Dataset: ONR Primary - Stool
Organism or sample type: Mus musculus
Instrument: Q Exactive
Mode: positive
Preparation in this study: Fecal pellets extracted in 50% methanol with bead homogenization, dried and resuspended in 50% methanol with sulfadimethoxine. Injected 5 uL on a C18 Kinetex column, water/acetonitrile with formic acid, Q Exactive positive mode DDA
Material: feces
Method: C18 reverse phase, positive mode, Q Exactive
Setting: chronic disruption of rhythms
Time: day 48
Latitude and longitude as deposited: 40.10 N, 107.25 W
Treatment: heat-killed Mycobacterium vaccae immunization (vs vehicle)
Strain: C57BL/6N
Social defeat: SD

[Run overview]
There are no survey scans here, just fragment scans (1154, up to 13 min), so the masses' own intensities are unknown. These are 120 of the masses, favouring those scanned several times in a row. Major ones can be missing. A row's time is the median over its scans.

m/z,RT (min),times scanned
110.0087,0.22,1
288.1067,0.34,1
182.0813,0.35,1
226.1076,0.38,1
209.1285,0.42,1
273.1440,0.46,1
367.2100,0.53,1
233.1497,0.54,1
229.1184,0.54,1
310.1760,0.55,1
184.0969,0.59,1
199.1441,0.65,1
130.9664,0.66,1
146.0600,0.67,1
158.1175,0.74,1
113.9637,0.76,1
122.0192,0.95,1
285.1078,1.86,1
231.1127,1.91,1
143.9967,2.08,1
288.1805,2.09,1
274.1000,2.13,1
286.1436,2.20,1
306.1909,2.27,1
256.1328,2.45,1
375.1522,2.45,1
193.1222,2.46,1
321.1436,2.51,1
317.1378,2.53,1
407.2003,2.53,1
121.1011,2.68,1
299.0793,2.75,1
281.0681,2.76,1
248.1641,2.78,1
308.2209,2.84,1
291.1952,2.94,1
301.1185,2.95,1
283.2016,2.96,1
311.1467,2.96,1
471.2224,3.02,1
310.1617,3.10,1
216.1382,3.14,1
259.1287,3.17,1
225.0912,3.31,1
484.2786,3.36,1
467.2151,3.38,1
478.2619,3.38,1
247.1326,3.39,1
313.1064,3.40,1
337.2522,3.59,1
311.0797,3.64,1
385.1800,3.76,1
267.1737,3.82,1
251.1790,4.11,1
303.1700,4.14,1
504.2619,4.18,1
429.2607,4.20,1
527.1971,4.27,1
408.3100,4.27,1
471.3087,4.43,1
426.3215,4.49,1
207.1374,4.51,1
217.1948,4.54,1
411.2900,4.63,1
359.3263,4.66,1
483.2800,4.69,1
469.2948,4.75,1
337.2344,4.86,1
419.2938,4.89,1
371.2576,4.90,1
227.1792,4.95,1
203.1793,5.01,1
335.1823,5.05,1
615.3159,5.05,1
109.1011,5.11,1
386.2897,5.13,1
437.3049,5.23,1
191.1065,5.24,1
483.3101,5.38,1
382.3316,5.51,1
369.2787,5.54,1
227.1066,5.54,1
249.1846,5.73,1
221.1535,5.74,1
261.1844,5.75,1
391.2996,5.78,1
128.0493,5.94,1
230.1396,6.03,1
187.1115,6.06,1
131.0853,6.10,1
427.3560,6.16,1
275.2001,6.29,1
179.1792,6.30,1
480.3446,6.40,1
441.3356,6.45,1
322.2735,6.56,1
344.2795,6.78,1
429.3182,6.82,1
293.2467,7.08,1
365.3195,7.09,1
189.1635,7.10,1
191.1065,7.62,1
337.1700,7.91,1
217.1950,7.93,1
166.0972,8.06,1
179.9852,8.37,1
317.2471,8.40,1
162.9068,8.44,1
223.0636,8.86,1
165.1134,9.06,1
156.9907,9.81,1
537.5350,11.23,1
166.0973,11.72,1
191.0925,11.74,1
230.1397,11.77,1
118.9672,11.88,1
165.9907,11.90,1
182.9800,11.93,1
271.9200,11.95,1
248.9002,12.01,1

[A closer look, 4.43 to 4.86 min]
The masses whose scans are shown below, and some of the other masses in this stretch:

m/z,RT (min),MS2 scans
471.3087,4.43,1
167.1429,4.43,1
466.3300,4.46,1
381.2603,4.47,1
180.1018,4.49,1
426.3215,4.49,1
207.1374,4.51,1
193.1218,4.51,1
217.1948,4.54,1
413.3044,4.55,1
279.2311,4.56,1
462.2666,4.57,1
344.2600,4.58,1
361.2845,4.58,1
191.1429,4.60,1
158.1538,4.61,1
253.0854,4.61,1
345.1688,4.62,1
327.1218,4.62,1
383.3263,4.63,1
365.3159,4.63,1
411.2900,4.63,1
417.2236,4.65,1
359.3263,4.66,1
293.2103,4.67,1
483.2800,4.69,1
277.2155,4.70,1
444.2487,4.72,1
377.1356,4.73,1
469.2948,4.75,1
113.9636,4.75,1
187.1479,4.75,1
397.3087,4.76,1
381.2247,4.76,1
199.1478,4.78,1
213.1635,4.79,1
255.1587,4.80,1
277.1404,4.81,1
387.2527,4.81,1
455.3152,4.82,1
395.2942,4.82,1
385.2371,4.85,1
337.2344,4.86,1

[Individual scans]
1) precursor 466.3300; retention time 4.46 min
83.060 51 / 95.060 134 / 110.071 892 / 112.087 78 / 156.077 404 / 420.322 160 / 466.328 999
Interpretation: Small ions: 156.077 C6H10N3O2+, 112.087 C5H10N3+, 110.071 C5H8N3+, 95.060 C5H7N2+, 83.060 C4H7N2+. Often a marker: 110.071 (histidine immonium); isomers are possible.

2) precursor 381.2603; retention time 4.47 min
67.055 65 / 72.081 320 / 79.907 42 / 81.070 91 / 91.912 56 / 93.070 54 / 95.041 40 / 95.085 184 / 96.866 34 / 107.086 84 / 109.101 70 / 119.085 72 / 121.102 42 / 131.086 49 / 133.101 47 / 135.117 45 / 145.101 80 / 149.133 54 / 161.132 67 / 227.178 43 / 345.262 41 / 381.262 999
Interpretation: Ion formula probably C20H38NaO5+. This scan alone may not settle the call. Confidence 0.71.
Peaks:
381.262 C20H38NaO5+ precursor
161.132 C12H17+
149.133 C11H17+
145.101 C11H13+
135.117 C10H15+
133.101 C10H13+
131.086 C10H11+
121.102 C9H13+
119.085 C9H11+
109.101 C8H13+
107.086 C8H11+
95.085 C7H11+
93.070 C7H9+
81.070 C6H9+
67.055 C5H7+

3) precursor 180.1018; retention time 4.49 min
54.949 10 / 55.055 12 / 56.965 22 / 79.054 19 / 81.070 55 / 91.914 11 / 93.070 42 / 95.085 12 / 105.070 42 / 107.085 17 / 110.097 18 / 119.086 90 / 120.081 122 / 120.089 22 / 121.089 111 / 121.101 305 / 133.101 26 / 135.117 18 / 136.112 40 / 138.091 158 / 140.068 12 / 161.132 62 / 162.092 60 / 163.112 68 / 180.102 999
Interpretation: The ion is C10H14NO2+. This scan alone may not settle the call. Confidence 0.94.
Peaks:
180.102 C10H14NO2+ precursor
162.092 C10H12NO+ (loss of H2O)
138.091 C8H12NO+ (loss of C2H2O)
136.112 C9H14N+ (loss of CO2)
121.101 C9H13+ (loss of CHNO2)
121.089 C8H11N+•
120.081 C8H10N+ (loss of C2H4O2)
119.086 C9H11+ (loss of CH3NO2)
110.097 C7H12N+ (loss of C3H2O2)
107.085 C8H11+ (loss of C2H3NO2)
105.070 C8H9+ (loss of C2H5NO2)
93.070 C7H9+ (loss of C3H5NO2)
81.070 C6H9+ (loss of C4H5NO2)
79.054 C6H7+

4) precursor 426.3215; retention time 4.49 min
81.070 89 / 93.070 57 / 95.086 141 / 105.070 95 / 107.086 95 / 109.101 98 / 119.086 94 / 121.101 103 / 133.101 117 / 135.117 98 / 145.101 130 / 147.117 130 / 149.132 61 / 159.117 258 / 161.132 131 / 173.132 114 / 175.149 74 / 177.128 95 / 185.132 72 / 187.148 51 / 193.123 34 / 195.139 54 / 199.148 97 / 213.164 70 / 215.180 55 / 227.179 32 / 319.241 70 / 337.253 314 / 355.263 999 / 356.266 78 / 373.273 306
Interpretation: [M+NH4]+ of C24H40O5, probably Muricholic acid, CC(CCC(=O)O)C1CCC2C3C(O)C(O)C4CC(O)CCC4(C)C3CCC12C. Confidence 0.73. Likely class: Steroids and steroid derivatives.
Structure candidates for C24H40O5 [M+NH4]+, most likely first:
Muricholic acid, CC(CCC(=O)O)C1CCC2C3C(O)C(O)C4CC(O)CCC4(C)C3CCC12C, p=73%
CC(CCC(=O)O)C1CCC2C3C(O)CC4CC(O)CCC4(C)C3C(O)CC12C, p=5%
something else, p=22%
Peaks:
373.273 C24H37O3+ (loss of 2 H2O + NH3)
355.263 C24H35O2+
337.253 C24H33O+
215.180 C16H23+
213.164 C16H21+
199.148 C15H19+
195.139 C12H19O2+
187.148 C14H19+
185.132 C14H17+
177.128 C12H17O+
175.149 C13H19+
173.132 C13H17+
161.132 C12H17+
159.117 C12H15+
149.132 C11H17+
147.117 C11H15+
145.101 C11H13+
135.117 C10H15+
133.101 C10H13+
121.101 C9H13+
119.086 C9H11+
109.101 C8H13+
107.086 C8H11+
105.070 C8H9+
95.086 C7H11+
93.070 C7H9+
81.070 C6H9+

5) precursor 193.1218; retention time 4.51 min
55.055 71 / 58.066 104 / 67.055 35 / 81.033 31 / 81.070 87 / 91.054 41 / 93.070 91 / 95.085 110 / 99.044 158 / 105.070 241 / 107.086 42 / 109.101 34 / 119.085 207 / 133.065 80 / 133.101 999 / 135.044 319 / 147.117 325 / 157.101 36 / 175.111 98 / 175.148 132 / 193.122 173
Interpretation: The ion is C12H17O2+. Confidence 1.00.
Peaks:
193.122 C12H17O2+ precursor
175.111 C12H15O+ (loss of H2O)
147.117 C11H15+ (loss of CH2O2)
135.044 C8H7O2+ (loss of C4H10)
133.101 C10H13+ (loss of C2H4O2)
133.065 C9H9O+ (loss of C3H8O)
119.085 C9H11+ (loss of C3H6O2)
107.086 C8H11+ (loss of C4H6O2)
105.070 C8H9+ (loss of C4H8O2)
99.044 C5H7O2+ (loss of C7H10)
95.085 C7H11+ (loss of C5H6O2)
93.070 C7H9+
91.054 C7H7+
81.070 C6H9+
55.055 C4H7+

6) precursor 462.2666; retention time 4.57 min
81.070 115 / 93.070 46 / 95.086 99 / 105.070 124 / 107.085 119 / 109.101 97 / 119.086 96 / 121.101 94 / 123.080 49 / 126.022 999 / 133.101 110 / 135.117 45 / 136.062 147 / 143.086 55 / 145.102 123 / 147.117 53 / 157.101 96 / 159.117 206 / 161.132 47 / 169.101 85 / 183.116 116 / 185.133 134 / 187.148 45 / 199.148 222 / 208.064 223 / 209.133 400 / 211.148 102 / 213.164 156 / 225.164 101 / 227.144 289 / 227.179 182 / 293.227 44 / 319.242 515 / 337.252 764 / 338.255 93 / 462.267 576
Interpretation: Ion formula probably C26H40NO4S+. Confidence 0.64.
Peaks:
462.267 C26H40NO4S+ precursor
337.252 C24H33O+
319.242 C24H31+
293.227 C22H29+
227.179 C17H23+
227.144 C16H19O+
225.164 C17H21+
213.164 C16H21+
211.148 C16H19+
209.133 C16H17+
208.064 C7H14NO4S+
199.148 C15H19+
187.148 C14H19+
185.133 C14H17+
183.116 C14H15+
169.101 C13H13+
161.132 C12H17+
159.117 C12H15+
157.101 C12H13+
147.117 C11H15+
145.102 C11H13+
143.086 C11H11+
135.117 C10H15+
133.101 C10H13+
126.022 C2H8NO3S+
123.080 C8H11O+
121.101 C9H13+
119.086 C9H11+
109.101 C8H13+
107.085 C8H11+
105.070 C8H9+
95.086 C7H11+
93.070 C7H9+
81.070 C6H9+

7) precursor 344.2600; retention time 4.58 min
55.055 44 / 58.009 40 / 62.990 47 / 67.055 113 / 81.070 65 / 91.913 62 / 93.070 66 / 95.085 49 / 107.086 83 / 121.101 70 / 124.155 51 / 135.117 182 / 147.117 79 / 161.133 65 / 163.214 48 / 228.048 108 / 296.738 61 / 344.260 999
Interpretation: Small ions: 161.133 C12H17+, 147.117 C11H15+, 135.117 C10H15+, 121.101 C9H13+, 107.086 C8H11+, 95.085 C7H11+, 93.070 C7H9+, 81.070 C6H9+, 67.055 C5H7+, 55.055 C4H7+.

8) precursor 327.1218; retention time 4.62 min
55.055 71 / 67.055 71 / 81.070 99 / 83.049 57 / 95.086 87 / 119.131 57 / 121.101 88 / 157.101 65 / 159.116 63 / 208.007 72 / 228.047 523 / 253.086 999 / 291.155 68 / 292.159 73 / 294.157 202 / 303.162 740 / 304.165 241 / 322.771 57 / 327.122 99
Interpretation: The ion is C19H19O5+. This scan alone may not settle the call. Some main peaks are unassigned, so the spectrum may be mixed.

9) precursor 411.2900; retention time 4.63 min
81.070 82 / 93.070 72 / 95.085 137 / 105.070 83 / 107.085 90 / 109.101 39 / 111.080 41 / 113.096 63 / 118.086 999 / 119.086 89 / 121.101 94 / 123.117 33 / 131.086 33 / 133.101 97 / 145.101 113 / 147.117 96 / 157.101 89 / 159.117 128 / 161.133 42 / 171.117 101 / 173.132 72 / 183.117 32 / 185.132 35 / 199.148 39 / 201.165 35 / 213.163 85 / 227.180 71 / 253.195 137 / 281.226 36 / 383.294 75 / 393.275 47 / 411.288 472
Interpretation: Ion formula probably C27H39O3+.

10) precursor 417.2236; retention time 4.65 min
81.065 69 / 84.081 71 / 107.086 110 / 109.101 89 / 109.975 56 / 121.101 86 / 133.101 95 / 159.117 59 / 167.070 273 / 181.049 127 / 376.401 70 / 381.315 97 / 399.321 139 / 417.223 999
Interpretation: Small ions: 159.117 C12H15+, 133.101 C10H13+, 121.101 C9H13+, 109.101 C8H13+, 107.086 C8H11+, 84.081 C5H10N+. Often a marker: 84.081 (lysine or pipecolate immonium); isomers are possible.

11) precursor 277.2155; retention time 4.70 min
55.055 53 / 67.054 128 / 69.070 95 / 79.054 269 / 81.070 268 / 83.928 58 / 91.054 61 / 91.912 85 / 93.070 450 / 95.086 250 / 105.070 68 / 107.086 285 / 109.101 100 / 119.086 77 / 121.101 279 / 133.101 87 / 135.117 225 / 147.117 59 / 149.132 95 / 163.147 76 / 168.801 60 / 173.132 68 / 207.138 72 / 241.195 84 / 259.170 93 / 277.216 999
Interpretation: The ion is C18H29O2+. Confidence 1.00. Likely class: Fatty Acyls.
Peaks:
277.216 C18H29O2+ precursor
241.195 C18H25+ (loss of 2 H2O)
207.138 C13H19O2+ (loss of C5H10)
173.132 C13H17+
163.147 C12H19+
149.132 C11H17+
147.117 C11H15+
135.117 C10H15+
133.101 C10H13+
121.101 C9H13+
119.086 C9H11+
109.101 C8H13+
107.086 C8H11+
105.070 C8H9+
95.086 C7H11+
93.070 C7H9+
91.054 C7H7+
81.070 C6H9+
79.054 C6H7+
69.070 C5H9+
67.054 C5H7+
55.055 C4H7+

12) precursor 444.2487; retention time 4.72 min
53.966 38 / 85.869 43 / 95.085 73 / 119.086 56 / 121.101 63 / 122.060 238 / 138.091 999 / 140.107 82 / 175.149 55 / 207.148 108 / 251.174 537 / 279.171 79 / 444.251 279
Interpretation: Small ions: 140.107 C8H14NO+, 138.091 C8H12NO+, 122.060 C7H8NO+, 121.101 C9H13+, 119.086 C9H11+, 95.085 C7H11+.

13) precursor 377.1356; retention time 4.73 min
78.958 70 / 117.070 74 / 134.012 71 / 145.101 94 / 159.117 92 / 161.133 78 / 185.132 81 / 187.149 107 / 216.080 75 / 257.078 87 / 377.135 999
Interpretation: Ion formula probably C21H22NaO5+. Confidence 0.62.
Structure candidates for C21H22O5 [M+Na]+, most likely first:
isoxanthohumol, COc1cc(O)c(CC=C(C)C)c2c1C(=O)CC(c1ccc(O)cc1)O2, p=31%
something else, p=69%
Peaks:
377.135 C21H22NaO5+ precursor
257.078 C13H14NaO4+
187.149 C14H19+
185.132 C14H17+
161.133 C12H17+
159.117 C12H15+
145.101 C11H13+
117.070 C9H9+

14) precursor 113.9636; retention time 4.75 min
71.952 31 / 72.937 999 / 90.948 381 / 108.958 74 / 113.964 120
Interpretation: Likely iron adduct ion: FeC2H4NO+. Confidence 0.97.

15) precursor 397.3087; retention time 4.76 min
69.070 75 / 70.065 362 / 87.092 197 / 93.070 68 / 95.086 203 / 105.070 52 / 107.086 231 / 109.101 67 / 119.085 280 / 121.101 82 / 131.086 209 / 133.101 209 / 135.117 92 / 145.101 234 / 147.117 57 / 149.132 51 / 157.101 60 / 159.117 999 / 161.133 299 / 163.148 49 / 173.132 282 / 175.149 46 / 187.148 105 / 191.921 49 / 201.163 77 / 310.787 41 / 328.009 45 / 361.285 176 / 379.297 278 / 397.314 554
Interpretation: Small ions: 173.132 C13H17+, 161.133 C12H17+, 159.117 C12H15+, 157.101 C12H13+, 149.132 C11H17+, 147.117 C11H15+, 145.101 C11H13+, 135.117 C10H15+, 133.101 C10H13+, 131.086 C10H11+, 121.101 C9H13+, 119.085 C9H11+, 109.101 C8H13+, 107.086 C8H11+, 105.070 C8H9+, 95.086 C7H11+, 93.070 C7H9+, 87.092 C4H11N2+, 70.065 C4H8N+, 69.070 C5H9+. Often a marker: 70.065 (proline immonium); isomers are possible.

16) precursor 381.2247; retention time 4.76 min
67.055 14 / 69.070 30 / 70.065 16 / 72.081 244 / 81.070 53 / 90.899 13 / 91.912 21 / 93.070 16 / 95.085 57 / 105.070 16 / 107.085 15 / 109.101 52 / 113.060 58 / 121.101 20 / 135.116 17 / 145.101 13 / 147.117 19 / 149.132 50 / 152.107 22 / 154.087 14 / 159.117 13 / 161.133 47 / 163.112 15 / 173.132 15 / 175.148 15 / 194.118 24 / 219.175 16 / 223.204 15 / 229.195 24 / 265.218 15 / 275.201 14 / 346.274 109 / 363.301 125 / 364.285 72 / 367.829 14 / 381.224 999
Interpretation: Small ions: 173.132 C13H17+, 163.112 C11H15O+, 161.133 C12H17+, 159.117 C12H15+, 154.087 C8H12NO2+, 149.132 C11H17+, 147.117 C11H15+, 145.101 C11H13+, 135.116 C10H15+, 121.101 C9H13+, 113.060 C6H9O2+, 109.101 C8H13+, 107.085 C8H11+, 105.070 C8H9+, 95.085 C7H11+, 93.070 C7H9+, 81.070 C6H9+, 72.081 C4H10N+, 70.065 C4H8N+, 69.070 C5H9+, 67.055 C5H7+.

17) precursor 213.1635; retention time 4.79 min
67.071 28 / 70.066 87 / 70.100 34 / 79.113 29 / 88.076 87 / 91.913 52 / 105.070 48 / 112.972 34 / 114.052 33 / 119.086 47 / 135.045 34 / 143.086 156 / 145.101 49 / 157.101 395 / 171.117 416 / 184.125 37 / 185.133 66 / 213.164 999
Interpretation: Neutral losses: C2H4 to 185.133, C3H6 to 171.117, C4H8 to 157.101, C5H8 to 145.101. Small ions: 171.117 C13H15+, 157.101 C12H13+, 145.101 C11H13+, 143.086 C11H11+, 119.086 C9H11+, 105.070 C8H9+.

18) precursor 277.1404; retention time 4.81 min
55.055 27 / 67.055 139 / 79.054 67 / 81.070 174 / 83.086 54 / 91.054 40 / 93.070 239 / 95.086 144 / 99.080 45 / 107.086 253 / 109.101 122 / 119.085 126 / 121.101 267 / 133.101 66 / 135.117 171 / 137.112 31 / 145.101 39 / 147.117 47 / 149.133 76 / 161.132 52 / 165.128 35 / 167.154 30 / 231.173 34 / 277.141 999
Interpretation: Ion C14H22NaO4+, likely [M+Na]+ of C14H22O4; structure open. Confidence 0.88.
Peaks:
277.141 C14H22NaO4+ precursor
165.128 C11H17O+
161.132 C12H17+
149.133 C11H17+
147.117 C11H15+
145.101 C11H13+
135.117 C10H15+
133.101 C10H13+
121.101 C9H13+
119.085 C9H11+
109.101 C8H13+
107.086 C8H11+
99.080 C6H11O+
95.086 C7H11+
93.070 C7H9+
91.054 C7H7+
83.086 C6H11+
81.070 C6H9+
79.054 C6H7+
67.055 C5H7+
55.055 C4H7+

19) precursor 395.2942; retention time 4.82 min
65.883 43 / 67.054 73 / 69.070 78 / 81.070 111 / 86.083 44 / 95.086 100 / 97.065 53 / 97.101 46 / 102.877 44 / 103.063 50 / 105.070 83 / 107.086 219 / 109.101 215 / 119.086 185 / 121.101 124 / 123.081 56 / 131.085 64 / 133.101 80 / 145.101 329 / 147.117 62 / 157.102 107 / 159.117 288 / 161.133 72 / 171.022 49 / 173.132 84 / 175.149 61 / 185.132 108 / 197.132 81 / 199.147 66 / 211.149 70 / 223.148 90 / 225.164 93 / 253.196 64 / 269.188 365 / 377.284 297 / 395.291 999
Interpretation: Neutral losses: H2O to 377.284. Small ions: 173.132 C13H17+, 159.117 C12H15+, 157.102 C12H13+, 147.117 C11H15+, 145.101 C11H13+, 133.101 C10H13+, 131.085 C10H11+, 121.101 C9H13+, 119.086 C9H11+, 109.101 C8H13+, 107.086 C8H11+, 105.070 C8H9+, 97.101 C7H13+, 97.065 C6H9O+, 95.086 C7H11+, 81.070 C6H9+, 69.070 C5H9+, 67.054 C5H7+.

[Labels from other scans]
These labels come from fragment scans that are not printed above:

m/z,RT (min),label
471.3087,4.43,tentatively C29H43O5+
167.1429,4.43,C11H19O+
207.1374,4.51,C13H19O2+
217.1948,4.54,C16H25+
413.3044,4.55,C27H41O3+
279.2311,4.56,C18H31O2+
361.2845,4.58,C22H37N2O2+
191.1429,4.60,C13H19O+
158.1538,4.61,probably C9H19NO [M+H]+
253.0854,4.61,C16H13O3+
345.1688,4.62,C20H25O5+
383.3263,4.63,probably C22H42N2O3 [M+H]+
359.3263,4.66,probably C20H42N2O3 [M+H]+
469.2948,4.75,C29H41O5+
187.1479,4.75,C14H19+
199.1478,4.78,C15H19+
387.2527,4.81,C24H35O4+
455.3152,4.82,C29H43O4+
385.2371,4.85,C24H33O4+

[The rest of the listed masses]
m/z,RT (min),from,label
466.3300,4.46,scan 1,no label
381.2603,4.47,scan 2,tentatively C20H38NaO5+
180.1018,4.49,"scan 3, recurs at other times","probably C10H14NO2+ (perhaps background, or a peak's tail)"
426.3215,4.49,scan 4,"likely Muricholic acid, C24H40O5 [M+NH4]+"
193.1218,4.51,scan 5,C12H17O2+
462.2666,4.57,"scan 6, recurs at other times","tentatively C26H40NO4S+ (perhaps background, or a peak's tail)"
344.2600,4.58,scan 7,no label
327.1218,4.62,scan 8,probably C19H19O5+ (the spectrum may be mixed)
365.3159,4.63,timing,probably [M+H-H2O]+ of the molecule that gives 383.3263 (C22H42N2O3)
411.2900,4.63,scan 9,tentatively C27H39O3+
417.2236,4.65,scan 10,no label
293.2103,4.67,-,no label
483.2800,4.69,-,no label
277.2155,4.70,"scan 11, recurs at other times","C18H29O2+ (perhaps background, or a peak's tail)"
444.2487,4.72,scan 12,no label
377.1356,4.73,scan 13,tentatively C21H22NaO5+
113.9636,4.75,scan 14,probably an iron adduct ion
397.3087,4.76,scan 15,no label
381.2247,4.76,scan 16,no label
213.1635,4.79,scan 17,no label
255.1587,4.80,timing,probably [M+H]+ of the molecule that gives 277.1404 (C14H22O4)
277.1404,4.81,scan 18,probably C14H22O4 [M+Na]+
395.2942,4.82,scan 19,no label
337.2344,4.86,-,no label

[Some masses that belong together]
- At 4.63 min, 2 masses probably come from one molecule, C22H42N2O3: 383.3263 [M+H]+ and 365.3159 [M+H-H2O]+.
- At 4.81 min, 2 masses probably come from one molecule, C14H22O4: 277.1404 [M+Na]+ and 255.1587 [M+H]+.